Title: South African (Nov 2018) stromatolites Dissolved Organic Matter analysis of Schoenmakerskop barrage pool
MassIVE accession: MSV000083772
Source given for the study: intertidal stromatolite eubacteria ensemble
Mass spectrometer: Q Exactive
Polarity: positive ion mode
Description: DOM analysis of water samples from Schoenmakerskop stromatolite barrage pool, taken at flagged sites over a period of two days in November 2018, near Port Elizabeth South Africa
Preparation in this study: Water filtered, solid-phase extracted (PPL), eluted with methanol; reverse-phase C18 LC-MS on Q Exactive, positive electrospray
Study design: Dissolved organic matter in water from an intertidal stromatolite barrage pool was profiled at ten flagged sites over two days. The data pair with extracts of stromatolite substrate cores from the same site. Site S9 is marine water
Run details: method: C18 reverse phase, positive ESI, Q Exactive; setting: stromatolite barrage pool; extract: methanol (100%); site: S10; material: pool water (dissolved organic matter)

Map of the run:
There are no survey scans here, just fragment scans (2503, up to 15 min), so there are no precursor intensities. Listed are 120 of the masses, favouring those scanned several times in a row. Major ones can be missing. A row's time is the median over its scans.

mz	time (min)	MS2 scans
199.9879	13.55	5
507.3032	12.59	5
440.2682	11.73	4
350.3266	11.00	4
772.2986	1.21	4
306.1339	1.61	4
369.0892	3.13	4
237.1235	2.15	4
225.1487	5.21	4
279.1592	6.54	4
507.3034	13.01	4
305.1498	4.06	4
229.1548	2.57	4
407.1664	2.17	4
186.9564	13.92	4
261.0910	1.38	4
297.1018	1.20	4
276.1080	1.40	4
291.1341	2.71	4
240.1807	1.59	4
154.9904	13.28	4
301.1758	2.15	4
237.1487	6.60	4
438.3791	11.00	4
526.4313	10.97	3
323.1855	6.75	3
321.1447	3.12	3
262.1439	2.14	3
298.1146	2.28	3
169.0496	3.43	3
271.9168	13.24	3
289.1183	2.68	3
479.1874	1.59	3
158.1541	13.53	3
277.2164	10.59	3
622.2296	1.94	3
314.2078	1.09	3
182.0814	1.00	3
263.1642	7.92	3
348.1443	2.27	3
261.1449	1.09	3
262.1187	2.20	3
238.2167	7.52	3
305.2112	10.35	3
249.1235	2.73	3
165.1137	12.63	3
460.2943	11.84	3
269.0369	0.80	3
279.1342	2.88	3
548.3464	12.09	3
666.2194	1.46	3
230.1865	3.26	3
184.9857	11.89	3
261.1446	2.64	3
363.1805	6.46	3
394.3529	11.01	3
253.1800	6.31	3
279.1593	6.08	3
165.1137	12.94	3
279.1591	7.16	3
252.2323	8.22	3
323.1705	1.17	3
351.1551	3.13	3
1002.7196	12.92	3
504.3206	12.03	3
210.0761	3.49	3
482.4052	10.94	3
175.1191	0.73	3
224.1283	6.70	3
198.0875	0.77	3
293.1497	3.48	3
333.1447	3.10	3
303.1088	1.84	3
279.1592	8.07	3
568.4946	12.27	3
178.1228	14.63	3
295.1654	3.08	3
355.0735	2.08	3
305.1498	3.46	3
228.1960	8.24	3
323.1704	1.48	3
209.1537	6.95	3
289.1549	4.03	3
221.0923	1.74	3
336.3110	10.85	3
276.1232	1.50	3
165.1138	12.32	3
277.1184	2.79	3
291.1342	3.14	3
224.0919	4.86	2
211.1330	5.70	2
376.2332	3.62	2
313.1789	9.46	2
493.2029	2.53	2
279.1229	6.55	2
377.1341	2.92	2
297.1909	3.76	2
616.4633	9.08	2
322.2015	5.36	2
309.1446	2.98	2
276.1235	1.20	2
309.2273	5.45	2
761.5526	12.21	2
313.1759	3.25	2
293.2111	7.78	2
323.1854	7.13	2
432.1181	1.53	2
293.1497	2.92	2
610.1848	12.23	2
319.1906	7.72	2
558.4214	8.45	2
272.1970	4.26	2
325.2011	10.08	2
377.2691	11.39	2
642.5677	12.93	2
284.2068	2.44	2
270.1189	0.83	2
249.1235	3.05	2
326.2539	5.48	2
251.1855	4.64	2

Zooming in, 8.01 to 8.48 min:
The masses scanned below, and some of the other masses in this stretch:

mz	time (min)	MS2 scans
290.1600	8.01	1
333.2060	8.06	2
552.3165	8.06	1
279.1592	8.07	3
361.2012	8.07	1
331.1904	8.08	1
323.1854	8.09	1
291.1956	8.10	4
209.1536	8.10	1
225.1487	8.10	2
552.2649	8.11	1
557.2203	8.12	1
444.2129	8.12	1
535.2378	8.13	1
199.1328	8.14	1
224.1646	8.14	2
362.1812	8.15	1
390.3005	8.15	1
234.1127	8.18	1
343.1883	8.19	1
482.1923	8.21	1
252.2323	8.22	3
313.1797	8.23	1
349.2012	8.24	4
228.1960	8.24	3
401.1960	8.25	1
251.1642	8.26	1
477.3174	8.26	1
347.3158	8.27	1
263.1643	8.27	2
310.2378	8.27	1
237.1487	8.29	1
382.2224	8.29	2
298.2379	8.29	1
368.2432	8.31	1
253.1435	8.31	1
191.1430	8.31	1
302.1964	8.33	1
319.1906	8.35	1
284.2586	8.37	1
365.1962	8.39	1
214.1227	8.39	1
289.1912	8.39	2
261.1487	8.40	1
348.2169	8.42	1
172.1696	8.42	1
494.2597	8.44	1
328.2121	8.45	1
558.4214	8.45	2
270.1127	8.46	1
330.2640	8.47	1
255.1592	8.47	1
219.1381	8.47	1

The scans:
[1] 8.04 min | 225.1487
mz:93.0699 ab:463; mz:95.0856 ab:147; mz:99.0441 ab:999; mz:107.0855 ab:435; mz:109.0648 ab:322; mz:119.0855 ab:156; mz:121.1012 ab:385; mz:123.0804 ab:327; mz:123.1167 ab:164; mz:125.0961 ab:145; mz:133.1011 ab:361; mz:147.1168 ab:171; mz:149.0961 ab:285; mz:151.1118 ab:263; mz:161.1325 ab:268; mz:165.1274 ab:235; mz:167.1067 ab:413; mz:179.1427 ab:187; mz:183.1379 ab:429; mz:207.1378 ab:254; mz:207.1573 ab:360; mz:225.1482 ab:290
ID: Composition C13H21O3+; not identified further. (p = 1.00).
Annotated peaks:
- 225.1482 C13H21O3+ precursor
- 207.1378 C13H19O2+ (H2O lost)
- 183.1379 C11H19O2+ (C2H2O lost)
- 179.1427 C12H19O+ (CH2O2 lost)
- 167.1067 C10H15O2+ (C3H6O lost)
- 165.1274 C11H17O+ (C2H4O2 lost)
- 161.1325 C12H17+ (CH2O2 + H2O lost)
- 151.1118 C10H15O+ (C3H6O2 lost)
- 149.0961 C10H13O+ (C3H8O2 lost)
- 147.1168 C11H15+ (C2H6O3 lost)
- 133.1011 C10H13+ (C3H8O3 lost)
- 125.0961 C8H13O+ (C5H8O2 lost)
- 123.1167 C9H15+ (C4H6O3 lost)
- 123.0804 C8H11O+ (C5H10O2 lost)
- 119.0855 C9H11+ (C4H10O3 lost)
- 109.0648 C7H9O+ (C6H12O2 lost)
- 107.0855 C8H11+ (C5H10O3 lost)
- 99.0441 C5H7O2+ (C8H14O lost)
- 95.0856 C7H11+ (C6H10O3 lost)
- 93.0699 C7H9+ (C6H12O3 lost)

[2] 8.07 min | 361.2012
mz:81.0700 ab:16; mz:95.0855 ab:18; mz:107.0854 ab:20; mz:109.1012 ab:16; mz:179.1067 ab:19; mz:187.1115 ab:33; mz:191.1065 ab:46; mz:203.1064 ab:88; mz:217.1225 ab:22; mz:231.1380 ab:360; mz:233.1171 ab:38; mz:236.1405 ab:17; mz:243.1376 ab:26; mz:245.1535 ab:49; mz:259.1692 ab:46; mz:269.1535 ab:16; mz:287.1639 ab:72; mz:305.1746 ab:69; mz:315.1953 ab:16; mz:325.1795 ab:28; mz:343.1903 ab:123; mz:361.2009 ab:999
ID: Composition C21H29O5+; not identified further. (p = 0.99).
Annotated peaks:
- 361.2009 C21H29O5+ precursor
- 343.1903 C21H27O4+ (H2O lost)
- 325.1795 C21H25O3+ (2 H2O lost)
- 315.1953 C20H27O3+ (CH2O2 lost)
- 305.1746 C18H25O4+ (C3H4O lost)
- 287.1639 C18H23O3+ (C3H6O2 lost)
- 269.1535 C18H21O2+ (C3H8O3 lost)
- 259.1692 C17H23O2+ (C4H6O3 lost)
- 245.1535 C16H21O2+ (C5H8O3 lost)
- 243.1376 C16H19O2+ (C5H10O3 lost)
- 233.1171 C14H17O3+ (C7H12O2 lost)
- 231.1380 C15H19O2+ (C6H10O3 lost)
- 217.1225 C14H17O2+ (C7H12O3 lost)
- 203.1064 C13H15O2+ (C8H14O3 lost)
- 191.1065 C12H15O2+ (C9H14O3 lost)
- 187.1115 C13H15O+ (C8H14O4 lost)
- 179.1067 C11H15O2+ (C10H14O3 lost)
- 109.1012 C8H13+
- 107.0854 C8H11+
- 95.0855 C7H11+
- 81.0700 C6H9+

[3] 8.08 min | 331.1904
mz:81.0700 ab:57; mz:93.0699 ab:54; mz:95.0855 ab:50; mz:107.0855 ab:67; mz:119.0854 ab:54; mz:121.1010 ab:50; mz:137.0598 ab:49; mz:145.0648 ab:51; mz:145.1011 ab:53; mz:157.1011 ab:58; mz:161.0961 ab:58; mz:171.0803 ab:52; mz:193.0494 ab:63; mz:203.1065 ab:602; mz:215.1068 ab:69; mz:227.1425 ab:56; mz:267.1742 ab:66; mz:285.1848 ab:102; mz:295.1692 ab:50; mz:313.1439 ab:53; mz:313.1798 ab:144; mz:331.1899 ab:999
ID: Composition C20H27O4+; not identified further. (p = 0.99).
Annotated peaks:
- 331.1899 C20H27O4+ precursor
- 313.1798 C20H25O3+ (H2O lost)
- 295.1692 C20H23O2+ (2 H2O lost)
- 285.1848 C19H25O2+ (CH2O2 lost)
- 267.1742 C19H23O+ (CH2O2 + H2O lost)
- 227.1425 C16H19O+ (C4H8O3 lost)
- 215.1068 C14H15O2+ (C6H12O2 lost)
- 203.1065 C13H15O2+ (C7H12O2 lost)
- 193.0494 C10H9O4+ (C10H18 lost)
- 171.0803 C12H11O+ (C8H16O3 lost)
- 161.0961 C11H13O+ (C9H14O3 lost)
- 157.1011 C12H13+ (C8H14O4 lost)
- 145.1011 C11H13+ (C9H14O4 lost)
- 145.0648 C10H9O+ (C10H18O3 lost)
- 137.0598 C8H9O2+ (C12H18O2 lost)
- 119.0854 C9H11+
- 107.0855 C8H11+
- 95.0855 C7H11+
- 93.0699 C7H9+
- 81.0700 C6H9+

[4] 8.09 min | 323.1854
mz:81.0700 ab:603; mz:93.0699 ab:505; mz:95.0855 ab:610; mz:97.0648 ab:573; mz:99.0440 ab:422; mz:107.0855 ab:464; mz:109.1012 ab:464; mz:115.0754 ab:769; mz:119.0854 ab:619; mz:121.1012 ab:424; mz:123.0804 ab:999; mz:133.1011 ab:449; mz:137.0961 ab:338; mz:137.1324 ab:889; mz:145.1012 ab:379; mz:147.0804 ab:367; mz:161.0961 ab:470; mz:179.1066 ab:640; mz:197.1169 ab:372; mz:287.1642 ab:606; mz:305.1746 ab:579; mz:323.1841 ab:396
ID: Composition C18H27O5+; not identified further. (p = 0.99).
Annotated peaks:
- 323.1841 C18H27O5+ precursor
- 305.1746 C18H25O4+ (H2O lost)
- 287.1642 C18H23O3+ (2 H2O lost)
- 197.1169 C11H17O3+ (C7H10O2 lost)
- 179.1066 C11H15O2+ (C7H12O3 lost)
- 161.0961 C11H13O+ (C7H14O4 lost)
- 147.0804 C10H11O+ (C8H16O4 lost)
- 145.1012 C11H13+ (C7H14O5 lost)
- 137.1324 C10H17+ (C8H10O5 lost)
- 137.0961 C9H13O+ (C9H14O4 lost)
- 133.1011 C10H13+ (C8H14O5 lost)
- 123.0804 C8H11O+
- 119.0854 C9H11+
- 115.0754 C6H11O2+
- 109.1012 C8H13+
- 107.0855 C8H11+
- 99.0440 C5H7O2+
- 97.0648 C6H9O+
- 95.0855 C7H11+
- 93.0699 C7H9+
- 81.0700 C6H9+

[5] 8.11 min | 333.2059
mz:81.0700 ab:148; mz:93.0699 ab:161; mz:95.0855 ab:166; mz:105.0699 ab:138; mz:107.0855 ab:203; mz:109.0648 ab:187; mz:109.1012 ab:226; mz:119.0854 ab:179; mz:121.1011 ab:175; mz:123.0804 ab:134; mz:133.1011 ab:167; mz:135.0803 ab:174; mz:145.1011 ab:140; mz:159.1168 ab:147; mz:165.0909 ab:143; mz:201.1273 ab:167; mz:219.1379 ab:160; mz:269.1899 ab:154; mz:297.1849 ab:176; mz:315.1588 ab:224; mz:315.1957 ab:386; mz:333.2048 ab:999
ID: Composition C20H29O4+; not identified further. (p = 1.00).
Annotated peaks:
- 333.2048 C20H29O4+ precursor
- 315.1957 C20H27O3+ (H2O lost)
- 297.1849 C20H25O2+ (2 H2O lost)
- 269.1899 C19H25O+ (CH2O2 + H2O lost)
- 219.1379 C14H19O2+ (C6H10O2 lost)
- 201.1273 C14H17O+ (C6H12O3 lost)
- 165.0909 C10H13O2+ (C10H16O2 lost)
- 159.1168 C12H15+ (C8H14O4 lost)
- 145.1011 C11H13+ (C9H16O4 lost)
- 135.0803 C9H11O+ (C11H18O3 lost)
- 133.1011 C10H13+
- 123.0804 C8H11O+
- 119.0854 C9H11+
- 109.1012 C8H13+
- 109.0648 C7H9O+
- 107.0855 C8H11+
- 105.0699 C8H9+
- 95.0855 C7H11+
- 93.0699 C7H9+
- 81.0700 C6H9+

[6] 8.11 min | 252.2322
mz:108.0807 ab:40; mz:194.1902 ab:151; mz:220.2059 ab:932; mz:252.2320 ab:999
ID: Composition C16H30NO+; not identified further. (p = 0.99).
Annotated peaks:
- 252.2320 C16H30NO+ precursor
- 220.2059 C15H26N+ (CH4O lost)
- 194.1902 C13H24N+ (C3H6O lost)
- 108.0807 C7H10N+ (C9H20O lost)

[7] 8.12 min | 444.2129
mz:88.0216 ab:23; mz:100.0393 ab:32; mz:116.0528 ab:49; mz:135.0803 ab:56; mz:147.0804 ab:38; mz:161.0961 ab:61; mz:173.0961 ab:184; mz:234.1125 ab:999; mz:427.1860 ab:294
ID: Composition C23H30N3O6+; not identified further. (p = 1.00). Likely class: Benzene and substituted derivatives.
Annotated peaks:
- 427.1860 C23H27N2O6+ (NH3 lost)
- 234.1125 C13H16NO3+
- 173.0961 C12H13O+
- 161.0961 C11H13O+
- 135.0803 C9H11O+

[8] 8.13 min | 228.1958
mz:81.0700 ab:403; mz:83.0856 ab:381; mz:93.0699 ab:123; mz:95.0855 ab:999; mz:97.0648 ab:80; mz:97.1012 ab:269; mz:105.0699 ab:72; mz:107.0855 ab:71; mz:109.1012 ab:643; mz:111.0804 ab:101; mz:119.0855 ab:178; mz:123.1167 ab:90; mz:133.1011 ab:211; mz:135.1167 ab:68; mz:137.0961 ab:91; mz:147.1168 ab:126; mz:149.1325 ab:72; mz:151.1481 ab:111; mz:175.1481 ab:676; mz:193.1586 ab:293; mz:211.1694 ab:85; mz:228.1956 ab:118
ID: Composition C13H26NO2+; not identified further. (p = 1.00). Likely class: Fatty Acyls.
Annotated peaks:
- 228.1956 C13H26NO2+ precursor
- 211.1694 C13H23O2+ (NH3 lost)
- 193.1586 C13H21O+ (H2O + NH3 lost)
- 175.1481 C13H19+ (2 H2O + NH3 lost)
- 151.1481 C11H19+ (C2H7NO2 lost)
- 149.1325 C11H17+
- 147.1168 C11H15+
- 135.1167 C10H15+
- 133.1011 C10H13+
- 123.1167 C9H15+ (C4H11NO2 lost)
- 119.0855 C9H11+
- 111.0804 C7H11O+ (C6H15NO lost)
- 109.1012 C8H13+ (C5H13NO2 lost)
- 107.0855 C8H11+
- 105.0699 C8H9+
- 97.1012 C7H13+ (C6H13NO2 lost)
- 97.0648 C6H9O+ (C7H17NO lost)
- 95.0855 C7H11+ (C6H15NO2 lost)
- 93.0699 C7H9+
- 83.0856 C6H11+ (C7H15NO2 lost)
- 81.0700 C6H9+ (C7H17NO2 lost)

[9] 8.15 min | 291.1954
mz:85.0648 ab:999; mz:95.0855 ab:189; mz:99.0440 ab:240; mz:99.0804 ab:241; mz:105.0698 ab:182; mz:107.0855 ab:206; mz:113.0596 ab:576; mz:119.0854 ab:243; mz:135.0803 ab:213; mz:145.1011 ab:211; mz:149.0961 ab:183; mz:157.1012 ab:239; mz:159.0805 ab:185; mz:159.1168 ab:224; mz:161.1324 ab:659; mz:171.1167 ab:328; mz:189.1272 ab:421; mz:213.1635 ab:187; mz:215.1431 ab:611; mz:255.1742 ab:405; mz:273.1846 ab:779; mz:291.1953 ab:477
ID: Composition C18H27O3+; not identified further. (p = 1.00).
Annotated peaks:
- 291.1953 C18H27O3+ precursor
- 273.1846 C18H25O2+ (H2O lost)
- 255.1742 C18H23O+ (2 H2O lost)
- 215.1431 C15H19O+ (C3H8O2 lost)
- 213.1635 C16H21+ (C2H6O3 lost)
- 189.1272 C13H17O+ (C5H10O2 lost)
- 171.1167 C13H15+ (C5H12O3 lost)
- 161.1324 C12H17+ (C6H10O3 lost)
- 159.1168 C12H15+ (C6H12O3 lost)
- 159.0805 C11H11O+ (C7H16O2 lost)
- 157.1012 C12H13+ (C6H14O3 lost)
- 149.0961 C10H13O+ (C8H14O2 lost)
- 145.1011 C11H13+ (C7H14O3 lost)
- 135.0803 C9H11O+ (C9H16O2 lost)
- 119.0854 C9H11+ (C9H16O3 lost)
- 113.0596 C6H9O2+ (C12H18O lost)
- 107.0855 C8H11+ (C10H16O3 lost)
- 105.0698 C8H9+ (C10H18O3 lost)
- 99.0804 C6H11O+ (C12H16O2 lost)
- 99.0440 C5H7O2+ (C13H20O lost)
- 95.0855 C7H11+ (C11H16O3 lost)
- 85.0648 C5H9O+

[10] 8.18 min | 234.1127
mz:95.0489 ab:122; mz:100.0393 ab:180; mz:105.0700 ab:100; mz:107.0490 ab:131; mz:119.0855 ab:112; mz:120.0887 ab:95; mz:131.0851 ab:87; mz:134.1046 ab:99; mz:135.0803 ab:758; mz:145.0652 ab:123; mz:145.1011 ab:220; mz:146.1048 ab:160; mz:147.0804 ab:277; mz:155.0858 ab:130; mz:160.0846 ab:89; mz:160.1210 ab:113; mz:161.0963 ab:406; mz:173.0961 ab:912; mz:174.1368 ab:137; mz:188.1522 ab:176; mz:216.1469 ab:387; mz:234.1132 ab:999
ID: Composition C13H16NO3+; not identified further. (p = 1.00).
Annotated peaks:
- 234.1132 C13H16NO3+ precursor
- 173.0961 C12H13O+ (CH3NO2 lost)
- 161.0963 C11H13O+ (C2H3NO2 lost)
- 155.0858 C12H11+ (CH5NO3 lost)
- 147.0804 C10H11O+ (C3H5NO2 lost)
- 145.1011 C11H13+ (C2H3NO3 lost)
- 145.0652 C10H9O+ (C3H7NO2 lost)
- 135.0803 C9H11O+ (C4H5NO2 lost)
- 131.0851 C10H11+ (C3H5NO3 lost)
- 119.0855 C9H11+ (C4H5NO3 lost)
- 107.0490 C7H7O+ (C6H9NO2 lost)
- 105.0700 C8H9+ (C5H7NO3 lost)
- 100.0393 C4H6NO2+ (C9H10O lost)
- 95.0489 C6H7O+ (C7H9NO2 lost)

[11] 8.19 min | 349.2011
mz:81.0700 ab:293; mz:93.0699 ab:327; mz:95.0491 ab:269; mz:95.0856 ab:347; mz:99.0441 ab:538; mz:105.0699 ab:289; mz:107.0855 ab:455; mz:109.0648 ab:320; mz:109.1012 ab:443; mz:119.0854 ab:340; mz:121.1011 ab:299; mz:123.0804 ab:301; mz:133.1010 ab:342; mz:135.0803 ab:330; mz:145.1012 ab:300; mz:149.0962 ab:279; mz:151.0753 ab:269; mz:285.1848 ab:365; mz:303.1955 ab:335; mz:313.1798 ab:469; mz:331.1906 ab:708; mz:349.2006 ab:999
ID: Composition C20H29O5+; not identified further. (p = 0.99).
Annotated peaks:
- 349.2006 C20H29O5+ precursor
- 331.1906 C20H27O4+ (H2O lost)
- 313.1798 C20H25O3+ (2 H2O lost)
- 303.1955 C19H27O3+ (CH2O2 lost)
- 285.1848 C19H25O2+ (CH2O2 + H2O lost)
- 151.0753 C9H11O2+ (C11H18O3 lost)
- 149.0962 C10H13O+
- 145.1012 C11H13+
- 135.0803 C9H11O+
- 133.1010 C10H13+
- 123.0804 C8H11O+
- 119.0854 C9H11+
- 109.1012 C8H13+
- 109.0648 C7H9O+
- 107.0855 C8H11+
- 105.0699 C8H9+
- 99.0441 C5H7O2+
- 95.0856 C7H11+
- 95.0491 C6H7O+
- 93.0699 C7H9+
- 81.0700 C6H9+

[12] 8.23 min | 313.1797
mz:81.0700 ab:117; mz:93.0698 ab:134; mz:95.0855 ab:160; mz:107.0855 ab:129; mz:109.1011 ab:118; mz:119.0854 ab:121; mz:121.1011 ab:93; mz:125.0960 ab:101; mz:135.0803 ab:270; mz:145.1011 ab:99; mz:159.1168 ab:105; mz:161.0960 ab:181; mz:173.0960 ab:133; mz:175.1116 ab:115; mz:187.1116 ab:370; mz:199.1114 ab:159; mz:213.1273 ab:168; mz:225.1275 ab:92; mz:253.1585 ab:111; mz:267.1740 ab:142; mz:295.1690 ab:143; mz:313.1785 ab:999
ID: Composition C20H25O3+; not identified further. (p = 1.00).
Annotated peaks:
- 313.1785 C20H25O3+ precursor
- 295.1690 C20H23O2+ (H2O lost)
- 267.1740 C19H23O+ (CH2O2 lost)
- 253.1585 C18H21O+ (C2H4O2 lost)
- 225.1275 C16H17O+ (C4H8O2 lost)
- 213.1273 C15H17O+ (C5H8O2 lost)
- 199.1114 C14H15O+ (C6H10O2 lost)
- 187.1116 C13H15O+ (C7H10O2 lost)
- 175.1116 C12H15O+ (C8H10O2 lost)
- 173.0960 C12H13O+ (C8H12O2 lost)
- 161.0960 C11H13O+ (C9H12O2 lost)
- 159.1168 C12H15+ (C8H10O3 lost)
- 145.1011 C11H13+ (C9H12O3 lost)
- 135.0803 C9H11O+ (C11H14O2 lost)
- 125.0960 C8H13O+ (C12H12O2 lost)
- 119.0854 C9H11+ (C11H14O3 lost)
- 109.1011 C8H13+
- 107.0855 C8H11+
- 95.0855 C7H11+
- 93.0698 C7H9+
- 81.0700 C6H9+

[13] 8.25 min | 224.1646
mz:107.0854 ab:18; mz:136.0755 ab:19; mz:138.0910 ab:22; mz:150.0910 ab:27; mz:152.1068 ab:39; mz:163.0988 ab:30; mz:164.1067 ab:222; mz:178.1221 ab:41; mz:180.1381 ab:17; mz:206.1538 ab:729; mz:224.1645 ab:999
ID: Ion C13H22NO2+, likely [M+H]+ of C13H21NO2; structure open. (p = 0.85).
Annotated peaks:
- 224.1645 C13H22NO2+ precursor
- 206.1538 C13H20NO+ (H2O lost)
- 178.1221 C11H16NO+ (C2H6O lost)
- 164.1067 C10H14NO+ (C3H8O lost)
- 152.1068 C9H14NO+ (C4H8O lost)

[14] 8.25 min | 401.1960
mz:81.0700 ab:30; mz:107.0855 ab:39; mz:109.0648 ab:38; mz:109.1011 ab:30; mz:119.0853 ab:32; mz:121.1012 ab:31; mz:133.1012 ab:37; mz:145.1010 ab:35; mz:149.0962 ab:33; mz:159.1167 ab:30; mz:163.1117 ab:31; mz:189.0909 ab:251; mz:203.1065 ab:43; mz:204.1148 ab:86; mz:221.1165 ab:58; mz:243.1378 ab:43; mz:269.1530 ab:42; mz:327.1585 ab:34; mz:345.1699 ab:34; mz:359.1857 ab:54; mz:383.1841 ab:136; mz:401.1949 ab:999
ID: Composition C23H29O6+; not identified further. (p = 1.00).
Annotated peaks:
- 401.1949 C23H29O6+ precursor
- 383.1841 C23H27O5+ (H2O lost)
- 359.1857 C21H27O5+ (C2H2O lost)
- 345.1699 C20H25O5+ (C3H4O lost)
- 327.1585 C20H23O4+ (C3H6O2 lost)
- 269.1530 C18H21O2+ (C5H8O4 lost)
- 243.1378 C16H19O2+ (C7H10O4 lost)
- 221.1165 C13H17O3+ (C10H12O3 lost)
- 204.1148 C13H16O2+•
- 203.1065 C13H15O2+ (C10H14O4 lost)
- 189.0909 C12H13O2+
- 163.1117 C11H15O+
- 159.1167 C12H15+
- 149.0962 C10H13O+
- 145.1010 C11H13+
- 133.1012 C10H13+
- 119.0853 C9H11+
- 109.1011 C8H13+
- 109.0648 C7H9O+
- 107.0855 C8H11+
- 81.0700 C6H9+

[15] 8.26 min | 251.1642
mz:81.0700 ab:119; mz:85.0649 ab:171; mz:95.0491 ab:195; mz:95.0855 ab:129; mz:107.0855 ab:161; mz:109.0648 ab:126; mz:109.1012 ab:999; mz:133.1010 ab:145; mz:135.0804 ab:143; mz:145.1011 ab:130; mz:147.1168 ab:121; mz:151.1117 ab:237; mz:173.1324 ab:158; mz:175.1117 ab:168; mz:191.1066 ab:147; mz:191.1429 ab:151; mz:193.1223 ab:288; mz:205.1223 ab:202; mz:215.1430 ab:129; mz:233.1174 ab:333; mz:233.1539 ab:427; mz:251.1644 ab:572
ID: Composition C15H23O3+; not identified further. (p = 1.00).
Annotated peaks:
- 251.1644 C15H23O3+ precursor
- 233.1539 C15H21O2+ (H2O lost)
- 215.1430 C15H19O+ (2 H2O lost)
- 205.1223 C13H17O2+ (C2H6O lost)
- 193.1223 C12H17O2+ (C3H6O lost)
- 191.1429 C13H19O+ (C2H4O2 lost)
- 191.1066 C12H15O2+ (C3H8O lost)
- 175.1117 C12H15O+ (C3H8O2 lost)
- 173.1324 C13H17+ (C2H6O3 lost)
- 151.1117 C10H15O+ (C5H8O2 lost)
- 147.1168 C11H15+ (C4H8O3 lost)
- 145.1011 C11H13+ (C4H10O3 lost)
- 135.0804 C9H11O+ (C6H12O2 lost)
- 133.1010 C10H13+ (C5H10O3 lost)
- 109.1012 C8H13+ (C7H10O3 lost)
- 109.0648 C7H9O+ (C8H14O2 lost)
- 107.0855 C8H11+ (C7H12O3 lost)
- 95.0855 C7H11+ (C8H12O3 lost)
- 95.0491 C6H7O+ (C9H16O2 lost)
- 85.0649 C5H9O+ (C10H14O2 lost)
- 81.0700 C6H9+ (C9H14O3 lost)

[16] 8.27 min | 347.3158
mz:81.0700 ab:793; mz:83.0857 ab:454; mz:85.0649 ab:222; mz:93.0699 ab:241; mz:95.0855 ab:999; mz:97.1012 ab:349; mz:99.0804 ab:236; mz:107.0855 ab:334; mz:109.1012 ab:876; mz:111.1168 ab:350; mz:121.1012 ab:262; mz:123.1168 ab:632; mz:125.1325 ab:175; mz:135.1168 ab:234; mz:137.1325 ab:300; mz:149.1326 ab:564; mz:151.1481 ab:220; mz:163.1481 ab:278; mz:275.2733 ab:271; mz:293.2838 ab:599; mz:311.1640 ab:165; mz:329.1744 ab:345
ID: Composition C20H43O4+; not identified further. This ion alone may not settle the call. (p = 0.97).
Annotated peaks:
- 293.2838 C20H37O+ (3 H2O lost)
- 275.2733 C20H35+
- 163.1481 C12H19+
- 151.1481 C11H19+
- 149.1326 C11H17+
- 137.1325 C10H17+
- 135.1168 C10H15+
- 125.1325 C9H17+
- 123.1168 C9H15+
- 111.1168 C8H15+
- 109.1012 C8H13+
- 107.0855 C8H11+
- 99.0804 C6H11O+
- 97.1012 C7H13+
- 95.0855 C7H11+
- 93.0699 C7H9+
- 85.0649 C5H9O+
- 83.0857 C6H11+
- 81.0700 C6H9+

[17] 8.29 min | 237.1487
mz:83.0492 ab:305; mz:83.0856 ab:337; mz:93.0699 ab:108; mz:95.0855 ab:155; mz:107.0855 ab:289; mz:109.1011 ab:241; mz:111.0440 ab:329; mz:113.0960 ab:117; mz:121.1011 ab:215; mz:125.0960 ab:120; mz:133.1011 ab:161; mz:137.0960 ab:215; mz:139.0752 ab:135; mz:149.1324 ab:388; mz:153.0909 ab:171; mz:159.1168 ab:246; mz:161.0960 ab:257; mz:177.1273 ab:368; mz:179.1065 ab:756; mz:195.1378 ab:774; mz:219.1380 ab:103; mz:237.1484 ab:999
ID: Composition C14H21O3+; not identified further. (p = 1.00).
Annotated peaks:
- 237.1484 C14H21O3+ precursor
- 219.1380 C14H19O2+ (H2O lost)
- 195.1378 C12H19O2+ (C2H2O lost)
- 179.1065 C11H15O2+ (C3H6O lost)
- 177.1273 C12H17O+ (C2H4O2 lost)
- 161.0960 C11H13O+ (C3H8O2 lost)
- 159.1168 C12H15+ (C2H6O3 lost)
- 153.0909 C9H13O2+ (C5H8O lost)
- 149.1324 C11H17+ (C3H4O3 lost)
- 139.0752 C8H11O2+ (C6H10O lost)
- 137.0960 C9H13O+ (C5H8O2 lost)
- 133.1011 C10H13+ (C4H8O3 lost)
- 125.0960 C8H13O+ (C6H8O2 lost)
- 113.0960 C7H13O+ (C7H8O2 lost)
- 111.0440 C6H7O2+ (C8H14O lost)
- 109.1011 C8H13+ (C6H8O3 lost)
- 107.0855 C8H11+ (C6H10O3 lost)
- 95.0855 C7H11+ (C7H10O3 lost)
- 93.0699 C7H9+ (C7H12O3 lost)
- 83.0856 C6H11+ (C8H10O3 lost)
- 83.0492 C5H7O+ (C9H14O2 lost)

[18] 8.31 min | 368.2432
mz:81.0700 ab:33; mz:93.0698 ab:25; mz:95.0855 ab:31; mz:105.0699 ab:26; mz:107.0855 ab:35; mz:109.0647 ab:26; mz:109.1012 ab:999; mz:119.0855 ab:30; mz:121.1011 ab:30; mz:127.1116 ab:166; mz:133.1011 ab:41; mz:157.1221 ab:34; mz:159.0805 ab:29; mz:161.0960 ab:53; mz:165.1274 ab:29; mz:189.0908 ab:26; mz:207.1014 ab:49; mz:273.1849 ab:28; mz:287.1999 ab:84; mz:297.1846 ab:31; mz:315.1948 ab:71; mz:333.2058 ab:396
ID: Ion C20H34NO5+, likely [M+NH4]+ of C20H30O5; structure open. (p = 0.99).
Annotated peaks:
- 333.2058 C20H29O4+ (H2O + NH3 lost)
- 315.1948 C20H27O3+ (2 H2O + NH3 lost)
- 287.1999 C19H27O2+
- 207.1014 C12H15O3+ (C8H19NO2 lost)
- 161.0960 C11H13O+
- 133.1011 C10H13+
- 127.1116 C8H15O+
- 109.1012 C8H13+
Chance of each structure for C20H30O5 [M+NH4]+:
- 10% Chalcolactone, CC1CC(C)C(O)C(C)C(=O)CC(=O)OC(C)C(C)C=CC=CC1=O
- 90% none of these

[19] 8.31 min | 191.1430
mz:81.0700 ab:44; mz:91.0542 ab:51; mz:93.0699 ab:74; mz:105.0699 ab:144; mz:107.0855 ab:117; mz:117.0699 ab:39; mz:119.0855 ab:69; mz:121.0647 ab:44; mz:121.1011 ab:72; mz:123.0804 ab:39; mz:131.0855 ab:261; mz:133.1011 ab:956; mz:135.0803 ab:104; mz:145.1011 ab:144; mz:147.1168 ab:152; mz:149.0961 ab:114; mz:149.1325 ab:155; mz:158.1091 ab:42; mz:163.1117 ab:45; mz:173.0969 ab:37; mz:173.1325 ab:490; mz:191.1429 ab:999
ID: Composition C13H19O+; not identified further. (p = 1.00).
Annotated peaks:
- 191.1429 C13H19O+ precursor
- 173.1325 C13H17+ (H2O lost)
- 163.1117 C11H15O+ (C2H4 lost)
- 149.1325 C11H17+ (C2H2O lost)
- 149.0961 C10H13O+ (C3H6 lost)
- 147.1168 C11H15+ (C2H4O lost)
- 145.1011 C11H13+ (C2H6O lost)
- 135.0803 C9H11O+ (C4H8 lost)
- 133.1011 C10H13+ (C3H6O lost)
- 131.0855 C10H11+ (C3H8O lost)
- 123.0804 C8H11O+ (C5H8 lost)
- 121.0647 C8H9O+ (C5H10 lost)
- 119.0855 C9H11+ (C4H8O lost)
- 117.0699 C9H9+ (C4H10O lost)
- 107.0855 C8H11+ (C5H8O lost)
- 105.0699 C8H9+ (C5H10O lost)
- 93.0699 C7H9+ (C6H10O lost)
- 91.0542 C7H7+ (C6H12O lost)
- 81.0700 C6H9+ (C7H10O lost)

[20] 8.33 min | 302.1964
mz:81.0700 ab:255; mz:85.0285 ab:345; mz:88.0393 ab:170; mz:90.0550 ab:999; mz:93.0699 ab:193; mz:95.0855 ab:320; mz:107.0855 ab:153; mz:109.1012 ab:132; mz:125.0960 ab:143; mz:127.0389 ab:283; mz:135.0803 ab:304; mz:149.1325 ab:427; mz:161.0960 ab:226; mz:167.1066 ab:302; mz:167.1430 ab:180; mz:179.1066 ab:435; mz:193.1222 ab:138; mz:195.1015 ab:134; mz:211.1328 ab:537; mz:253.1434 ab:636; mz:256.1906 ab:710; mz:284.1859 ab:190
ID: Ion C15H28NO5+, likely [M+H]+ of C15H27NO5; structure open. (p = 0.94).
Annotated peaks:
- 284.1859 C15H26NO4+ (H2O lost)
- 256.1906 C14H26NO3+ (CH2O2 lost)
- 253.1434 C14H21O4+
- 211.1328 C12H19O3+ (C3H9NO2 lost)
- 193.1222 C12H17O2+
- 167.1430 C11H19O+ (C4H9NO4 lost)
- 167.1066 C10H15O2+ (C5H13NO3 lost)
- 161.0960 C11H13O+
- 149.1325 C11H17+ (C4H11NO5 lost)
- 135.0803 C9H11O+
- 127.0389 C6H7O3+ (C9H21NO2 lost)
- 125.0960 C8H13O+ (C7H15NO4 lost)
- 109.1012 C8H13+ (C7H15NO5 lost)
- 107.0855 C8H11+ (C7H17NO5 lost)
- 95.0855 C7H11+
- 93.0699 C7H9+
- 90.0550 C3H8NO2+
- 88.0393 C3H6NO2+
- 85.0285 C4H5O2+
- 81.0700 C6H9+

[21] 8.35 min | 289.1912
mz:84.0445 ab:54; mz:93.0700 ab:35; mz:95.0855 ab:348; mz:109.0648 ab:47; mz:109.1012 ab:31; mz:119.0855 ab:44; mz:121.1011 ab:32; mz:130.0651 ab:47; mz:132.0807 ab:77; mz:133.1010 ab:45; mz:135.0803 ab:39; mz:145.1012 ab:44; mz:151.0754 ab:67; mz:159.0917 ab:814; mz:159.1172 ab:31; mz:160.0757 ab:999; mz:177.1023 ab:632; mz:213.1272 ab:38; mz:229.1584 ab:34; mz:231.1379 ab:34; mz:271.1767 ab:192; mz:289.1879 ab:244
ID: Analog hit: Trp-C7:0 | CCCCCCC(=O)NC(Cc1c[nH]c2ccccc12)C(=O)O | [M+H]+ | delta -27.9949 | -CO. So [M+H]+ of C17H24N2O2. Treat the relationship as a lead only.
Annotated peaks:
- 289.1879 C17H25N2O2+ precursor
- 177.1023 C10H13N2O+ (C7H12O lost)
- 160.0757 C10H10NO+ (C7H15NO lost)
- 159.0917 C10H11N2+ (C7H14O2 lost)
- 132.0807 C9H10N+ (C8H15NO2 lost)
- 130.0651 C9H8N+ (C8H17NO2 lost)
- 95.0855 C7H11+ (C10H14N2O2 lost)

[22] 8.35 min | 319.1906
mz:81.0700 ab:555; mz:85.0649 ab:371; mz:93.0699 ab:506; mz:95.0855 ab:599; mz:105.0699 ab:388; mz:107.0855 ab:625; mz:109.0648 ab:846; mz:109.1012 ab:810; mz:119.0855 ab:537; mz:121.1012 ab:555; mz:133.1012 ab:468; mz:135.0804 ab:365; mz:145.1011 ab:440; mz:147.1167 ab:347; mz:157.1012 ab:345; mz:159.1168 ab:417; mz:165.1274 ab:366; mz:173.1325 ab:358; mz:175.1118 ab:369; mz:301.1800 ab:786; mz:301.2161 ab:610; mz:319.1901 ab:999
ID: Composition C19H27O4+; not identified further. (p = 0.99).
Annotated peaks:
- 319.1901 C19H27O4+ precursor
- 301.1800 C19H25O3+ (H2O lost)
- 175.1118 C12H15O+ (C7H12O3 lost)
- 173.1325 C13H17+ (C6H10O4 lost)
- 165.1274 C11H17O+ (C8H10O3 lost)
- 159.1168 C12H15+ (C7H12O4 lost)
- 157.1012 C12H13+ (C7H14O4 lost)
- 147.1167 C11H15+ (C8H12O4 lost)
- 145.1011 C11H13+ (C8H14O4 lost)
- 135.0804 C9H11O+ (C10H16O3 lost)
- 133.1012 C10H13+ (C9H14O4 lost)
- 119.0855 C9H11+
- 109.1012 C8H13+
- 109.0648 C7H9O+
- 107.0855 C8H11+
- 105.0699 C8H9+
- 95.0855 C7H11+
- 93.0699 C7H9+
- 85.0649 C5H9O+
- 81.0700 C6H9+

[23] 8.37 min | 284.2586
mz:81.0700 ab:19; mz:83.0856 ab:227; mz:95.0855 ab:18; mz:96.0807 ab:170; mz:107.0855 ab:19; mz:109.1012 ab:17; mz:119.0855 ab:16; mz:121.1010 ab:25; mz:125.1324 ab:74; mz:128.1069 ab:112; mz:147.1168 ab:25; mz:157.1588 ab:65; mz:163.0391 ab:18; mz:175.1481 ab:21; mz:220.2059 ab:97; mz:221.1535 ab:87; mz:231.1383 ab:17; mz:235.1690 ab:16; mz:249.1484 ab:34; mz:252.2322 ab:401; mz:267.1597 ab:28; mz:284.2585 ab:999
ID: Ion C17H34NO2+, likely [M+H]+ of C17H33NO2; structure open. (p = 0.82).
Annotated peaks:
- 284.2585 C17H34NO2+ precursor
- 252.2322 C16H30NO+ (CH4O lost)
- 220.2059 C15H26N+
- 157.1588 C10H21O+ (C7H13NO lost)
- 147.1168 C11H15+
- 128.1069 C7H14NO+ (C10H20O lost)
- 125.1324 C9H17+ (C8H17NO2 lost)
- 109.1012 C8H13+ (C9H21NO2 lost)
- 107.0855 C8H11+
- 96.0807 C6H10N+ (C11H24O2 lost)
- 95.0855 C7H11+ (C10H23NO2 lost)
- 83.0856 C6H11+
- 81.0700 C6H9+

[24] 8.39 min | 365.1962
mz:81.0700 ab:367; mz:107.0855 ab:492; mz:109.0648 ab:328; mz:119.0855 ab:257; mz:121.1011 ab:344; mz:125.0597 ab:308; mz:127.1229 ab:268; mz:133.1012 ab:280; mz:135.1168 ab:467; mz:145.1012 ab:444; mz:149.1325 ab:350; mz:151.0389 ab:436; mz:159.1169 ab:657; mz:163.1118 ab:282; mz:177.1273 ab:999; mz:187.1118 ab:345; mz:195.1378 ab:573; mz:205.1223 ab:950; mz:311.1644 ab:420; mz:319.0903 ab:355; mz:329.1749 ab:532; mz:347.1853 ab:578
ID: Composition C20H29O6+; not identified further. (p = 1.00).
Annotated peaks:
- 347.1853 C20H27O5+ (H2O lost)
- 329.1749 C20H25O4+ (2 H2O lost)
- 311.1644 C20H23O3+ (3 H2O lost)
- 205.1223 C13H17O2+ (C7H12O4 lost)
- 195.1378 C12H19O2+ (C8H10O4 lost)
- 187.1118 C13H15O+ (C7H14O5 lost)
- 177.1273 C12H17O+ (C8H12O5 lost)
- 163.1118 C11H15O+
- 159.1169 C12H15+
- 151.0389 C8H7O3+
- 149.1325 C11H17+
- 145.1012 C11H13+
- 135.1168 C10H15+
- 133.1012 C10H13+
- 125.0597 C7H9O2+
- 119.0855 C9H11+
- 109.0648 C7H9O+
- 107.0855 C8H11+
- 81.0700 C6H9+

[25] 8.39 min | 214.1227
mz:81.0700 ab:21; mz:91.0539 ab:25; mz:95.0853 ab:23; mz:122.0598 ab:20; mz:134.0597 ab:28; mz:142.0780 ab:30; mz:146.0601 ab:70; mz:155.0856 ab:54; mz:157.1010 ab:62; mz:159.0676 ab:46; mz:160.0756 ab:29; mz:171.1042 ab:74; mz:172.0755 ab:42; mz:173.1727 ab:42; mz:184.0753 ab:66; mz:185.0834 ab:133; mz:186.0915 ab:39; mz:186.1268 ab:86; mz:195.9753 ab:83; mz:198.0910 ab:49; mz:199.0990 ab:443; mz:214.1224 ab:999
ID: Composition C14H16NO+; not identified further. (p = 1.00).
Annotated peaks:
- 214.1224 C14H16NO+ precursor
- 199.0990 C13H13NO+•
- 198.0910 C13H12NO+ (CH4 lost)
- 186.1268 C13H16N+ (CO lost)
- 186.0915 C12H12NO+ (C2H4 lost)
- 185.0834 C12H11NO+•
- 184.0753 C12H10NO+ (C2H6 lost)
- 172.0755 C11H10NO+ (C3H6 lost)
- 171.1042 C12H13N+•
- 160.0756 C10H10NO+ (C4H6 lost)
- 159.0676 C10H9NO+•
- 157.1010 C12H13+ (C2H3NO lost)
- 155.0856 C12H11+ (C2H5NO lost)
- 146.0601 C9H8NO+ (C5H8 lost)
- 134.0597 C8H8NO+ (C6H8 lost)
- 122.0598 C7H8NO+ (C7H8 lost)
- 95.0853 C7H11+ (C7H5NO lost)
- 91.0539 C7H7+ (C7H9NO lost)
- 81.0700 C6H9+ (C8H7NO lost)

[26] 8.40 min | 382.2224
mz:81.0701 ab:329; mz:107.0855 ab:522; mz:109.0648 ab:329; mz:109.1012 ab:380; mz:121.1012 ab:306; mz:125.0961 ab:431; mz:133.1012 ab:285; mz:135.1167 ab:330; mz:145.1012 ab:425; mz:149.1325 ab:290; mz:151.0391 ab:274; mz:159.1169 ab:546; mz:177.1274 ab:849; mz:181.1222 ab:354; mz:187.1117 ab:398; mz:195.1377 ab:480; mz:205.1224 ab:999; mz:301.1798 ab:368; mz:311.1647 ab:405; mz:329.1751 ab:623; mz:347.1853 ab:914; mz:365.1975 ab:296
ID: Ion C20H32NO6+, likely [M+NH4]+ of C20H28O6; structure open. (p = 1.00).
Annotated peaks:
- 347.1853 C20H27O5+ (H2O + NH3 lost)
- 329.1751 C20H25O4+ (2 H2O + NH3 lost)
- 311.1647 C20H23O3+
- 301.1798 C19H25O3+
- 205.1224 C13H17O2+ (C7H15NO4 lost)
- 195.1377 C12H19O2+ (C8H13NO4 lost)
- 187.1117 C13H15O+ (C7H17NO5 lost)
- 181.1222 C11H17O2+
- 177.1274 C12H17O+
- 159.1169 C12H15+
- 151.0391 C8H7O3+
- 149.1325 C11H17+
- 145.1012 C11H13+
- 135.1167 C10H15+
- 133.1012 C10H13+
- 125.0961 C8H13O+
- 109.1012 C8H13+
- 109.0648 C7H9O+
- 107.0855 C8H11+
- 81.0701 C6H9+

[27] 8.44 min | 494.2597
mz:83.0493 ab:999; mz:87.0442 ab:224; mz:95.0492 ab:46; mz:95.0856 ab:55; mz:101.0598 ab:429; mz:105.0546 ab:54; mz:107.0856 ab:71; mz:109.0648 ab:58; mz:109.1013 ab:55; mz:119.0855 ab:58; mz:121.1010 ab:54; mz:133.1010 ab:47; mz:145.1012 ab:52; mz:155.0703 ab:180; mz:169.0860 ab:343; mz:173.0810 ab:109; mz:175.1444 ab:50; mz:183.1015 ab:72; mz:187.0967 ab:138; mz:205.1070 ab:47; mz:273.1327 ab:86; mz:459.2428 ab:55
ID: Ion C22H40NO11+, likely [M+NH4]+ of C22H36O11; structure open. (p = 0.97). Likely class: Carboxylic acids and derivatives.
Annotated peaks:
- 273.1327 C13H21O6+
- 205.1070 C9H17O5+
- 187.0967 C9H15O4+
- 183.1015 C10H15O3+
- 173.0810 C8H13O4+
- 169.0860 C9H13O3+
- 155.0703 C8H11O3+
- 145.1012 C11H13+
- 133.1010 C10H13+
- 119.0855 C9H11+
- 109.1013 C8H13+
- 109.0648 C7H9O+
- 107.0856 C8H11+
- 105.0546 C4H9O3+
- 101.0598 C5H9O2+
- 95.0856 C7H11+
- 95.0492 C6H7O+
- 87.0442 C4H7O2+
- 83.0493 C5H7O+

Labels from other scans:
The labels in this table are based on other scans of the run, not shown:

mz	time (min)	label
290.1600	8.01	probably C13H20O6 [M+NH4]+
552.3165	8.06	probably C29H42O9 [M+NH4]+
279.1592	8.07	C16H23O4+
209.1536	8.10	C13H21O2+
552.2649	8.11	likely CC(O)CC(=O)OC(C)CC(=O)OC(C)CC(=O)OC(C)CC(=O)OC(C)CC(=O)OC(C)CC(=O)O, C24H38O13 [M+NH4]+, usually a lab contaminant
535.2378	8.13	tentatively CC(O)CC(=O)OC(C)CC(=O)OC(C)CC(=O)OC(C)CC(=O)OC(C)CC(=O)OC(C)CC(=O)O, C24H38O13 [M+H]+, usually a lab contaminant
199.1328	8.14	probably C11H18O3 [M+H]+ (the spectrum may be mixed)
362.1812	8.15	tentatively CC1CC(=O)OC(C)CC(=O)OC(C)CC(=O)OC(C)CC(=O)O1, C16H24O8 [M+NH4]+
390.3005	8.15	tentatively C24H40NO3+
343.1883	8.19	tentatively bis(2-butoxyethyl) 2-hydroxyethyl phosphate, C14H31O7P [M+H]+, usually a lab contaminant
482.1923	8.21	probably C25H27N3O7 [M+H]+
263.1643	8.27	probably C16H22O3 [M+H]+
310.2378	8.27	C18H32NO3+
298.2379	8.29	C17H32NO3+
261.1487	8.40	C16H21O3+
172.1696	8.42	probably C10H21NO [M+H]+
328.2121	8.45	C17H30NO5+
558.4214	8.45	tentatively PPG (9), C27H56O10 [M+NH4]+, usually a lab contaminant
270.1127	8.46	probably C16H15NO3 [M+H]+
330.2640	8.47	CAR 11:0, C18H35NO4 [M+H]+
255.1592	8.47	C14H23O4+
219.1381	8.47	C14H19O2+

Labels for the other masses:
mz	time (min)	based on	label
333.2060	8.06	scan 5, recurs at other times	C20H29O4+ (perhaps background, or a peak's tail)
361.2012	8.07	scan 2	C21H29O5+
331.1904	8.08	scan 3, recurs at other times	C20H27O4+ (perhaps background, or a peak's tail)
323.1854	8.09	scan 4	C18H27O5+
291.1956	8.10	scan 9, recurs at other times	C18H27O3+ (perhaps background, or a peak's tail)
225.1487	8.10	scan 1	C13H21O3+
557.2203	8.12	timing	probably [M+Na]+ of the molecule that gives 552.2649 (C24H38O13), usually a lab contaminant
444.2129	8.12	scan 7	C23H30N3O6+
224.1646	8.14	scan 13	probably C13H21NO2 [M+H]+
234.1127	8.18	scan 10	C13H16NO3+
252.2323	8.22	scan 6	C16H30NO+
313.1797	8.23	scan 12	C20H25O3+
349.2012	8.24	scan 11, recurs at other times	C20H29O5+ (perhaps background, or a peak's tail)
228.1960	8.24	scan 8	C13H26NO2+
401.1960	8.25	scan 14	C23H29O6+
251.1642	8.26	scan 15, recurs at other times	C15H23O3+ (perhaps background, or a peak's tail)
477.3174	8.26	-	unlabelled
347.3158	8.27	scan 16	probably C20H43O4+
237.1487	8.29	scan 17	C14H21O3+
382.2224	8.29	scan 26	probably C20H28O6 [M+NH4]+
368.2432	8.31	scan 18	probably C20H30O5 [M+NH4]+
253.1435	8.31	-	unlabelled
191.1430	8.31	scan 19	C13H19O+
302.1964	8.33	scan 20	probably C15H27NO5 [M+H]+
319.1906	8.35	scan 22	C19H27O4+
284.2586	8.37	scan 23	probably C17H33NO2 [M+H]+
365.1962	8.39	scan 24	C20H29O6+
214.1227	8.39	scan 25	C14H16NO+
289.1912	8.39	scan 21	probably C17H24N2O2 [M+H]+
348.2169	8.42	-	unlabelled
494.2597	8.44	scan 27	probably C22H36O11 [M+NH4]+

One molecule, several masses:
- At 8.11 min, 2 masses probably come from one molecule, likely CC(O)CC(=O)OC(C)CC(=O)OC(C)CC(=O)OC(C)CC(=O)OC(C)CC(=O)OC(C)CC(=O)O (C24H38O13), usually a lab contaminant: 552.2649 [M+NH4]+ and 557.2203 [M+Na]+.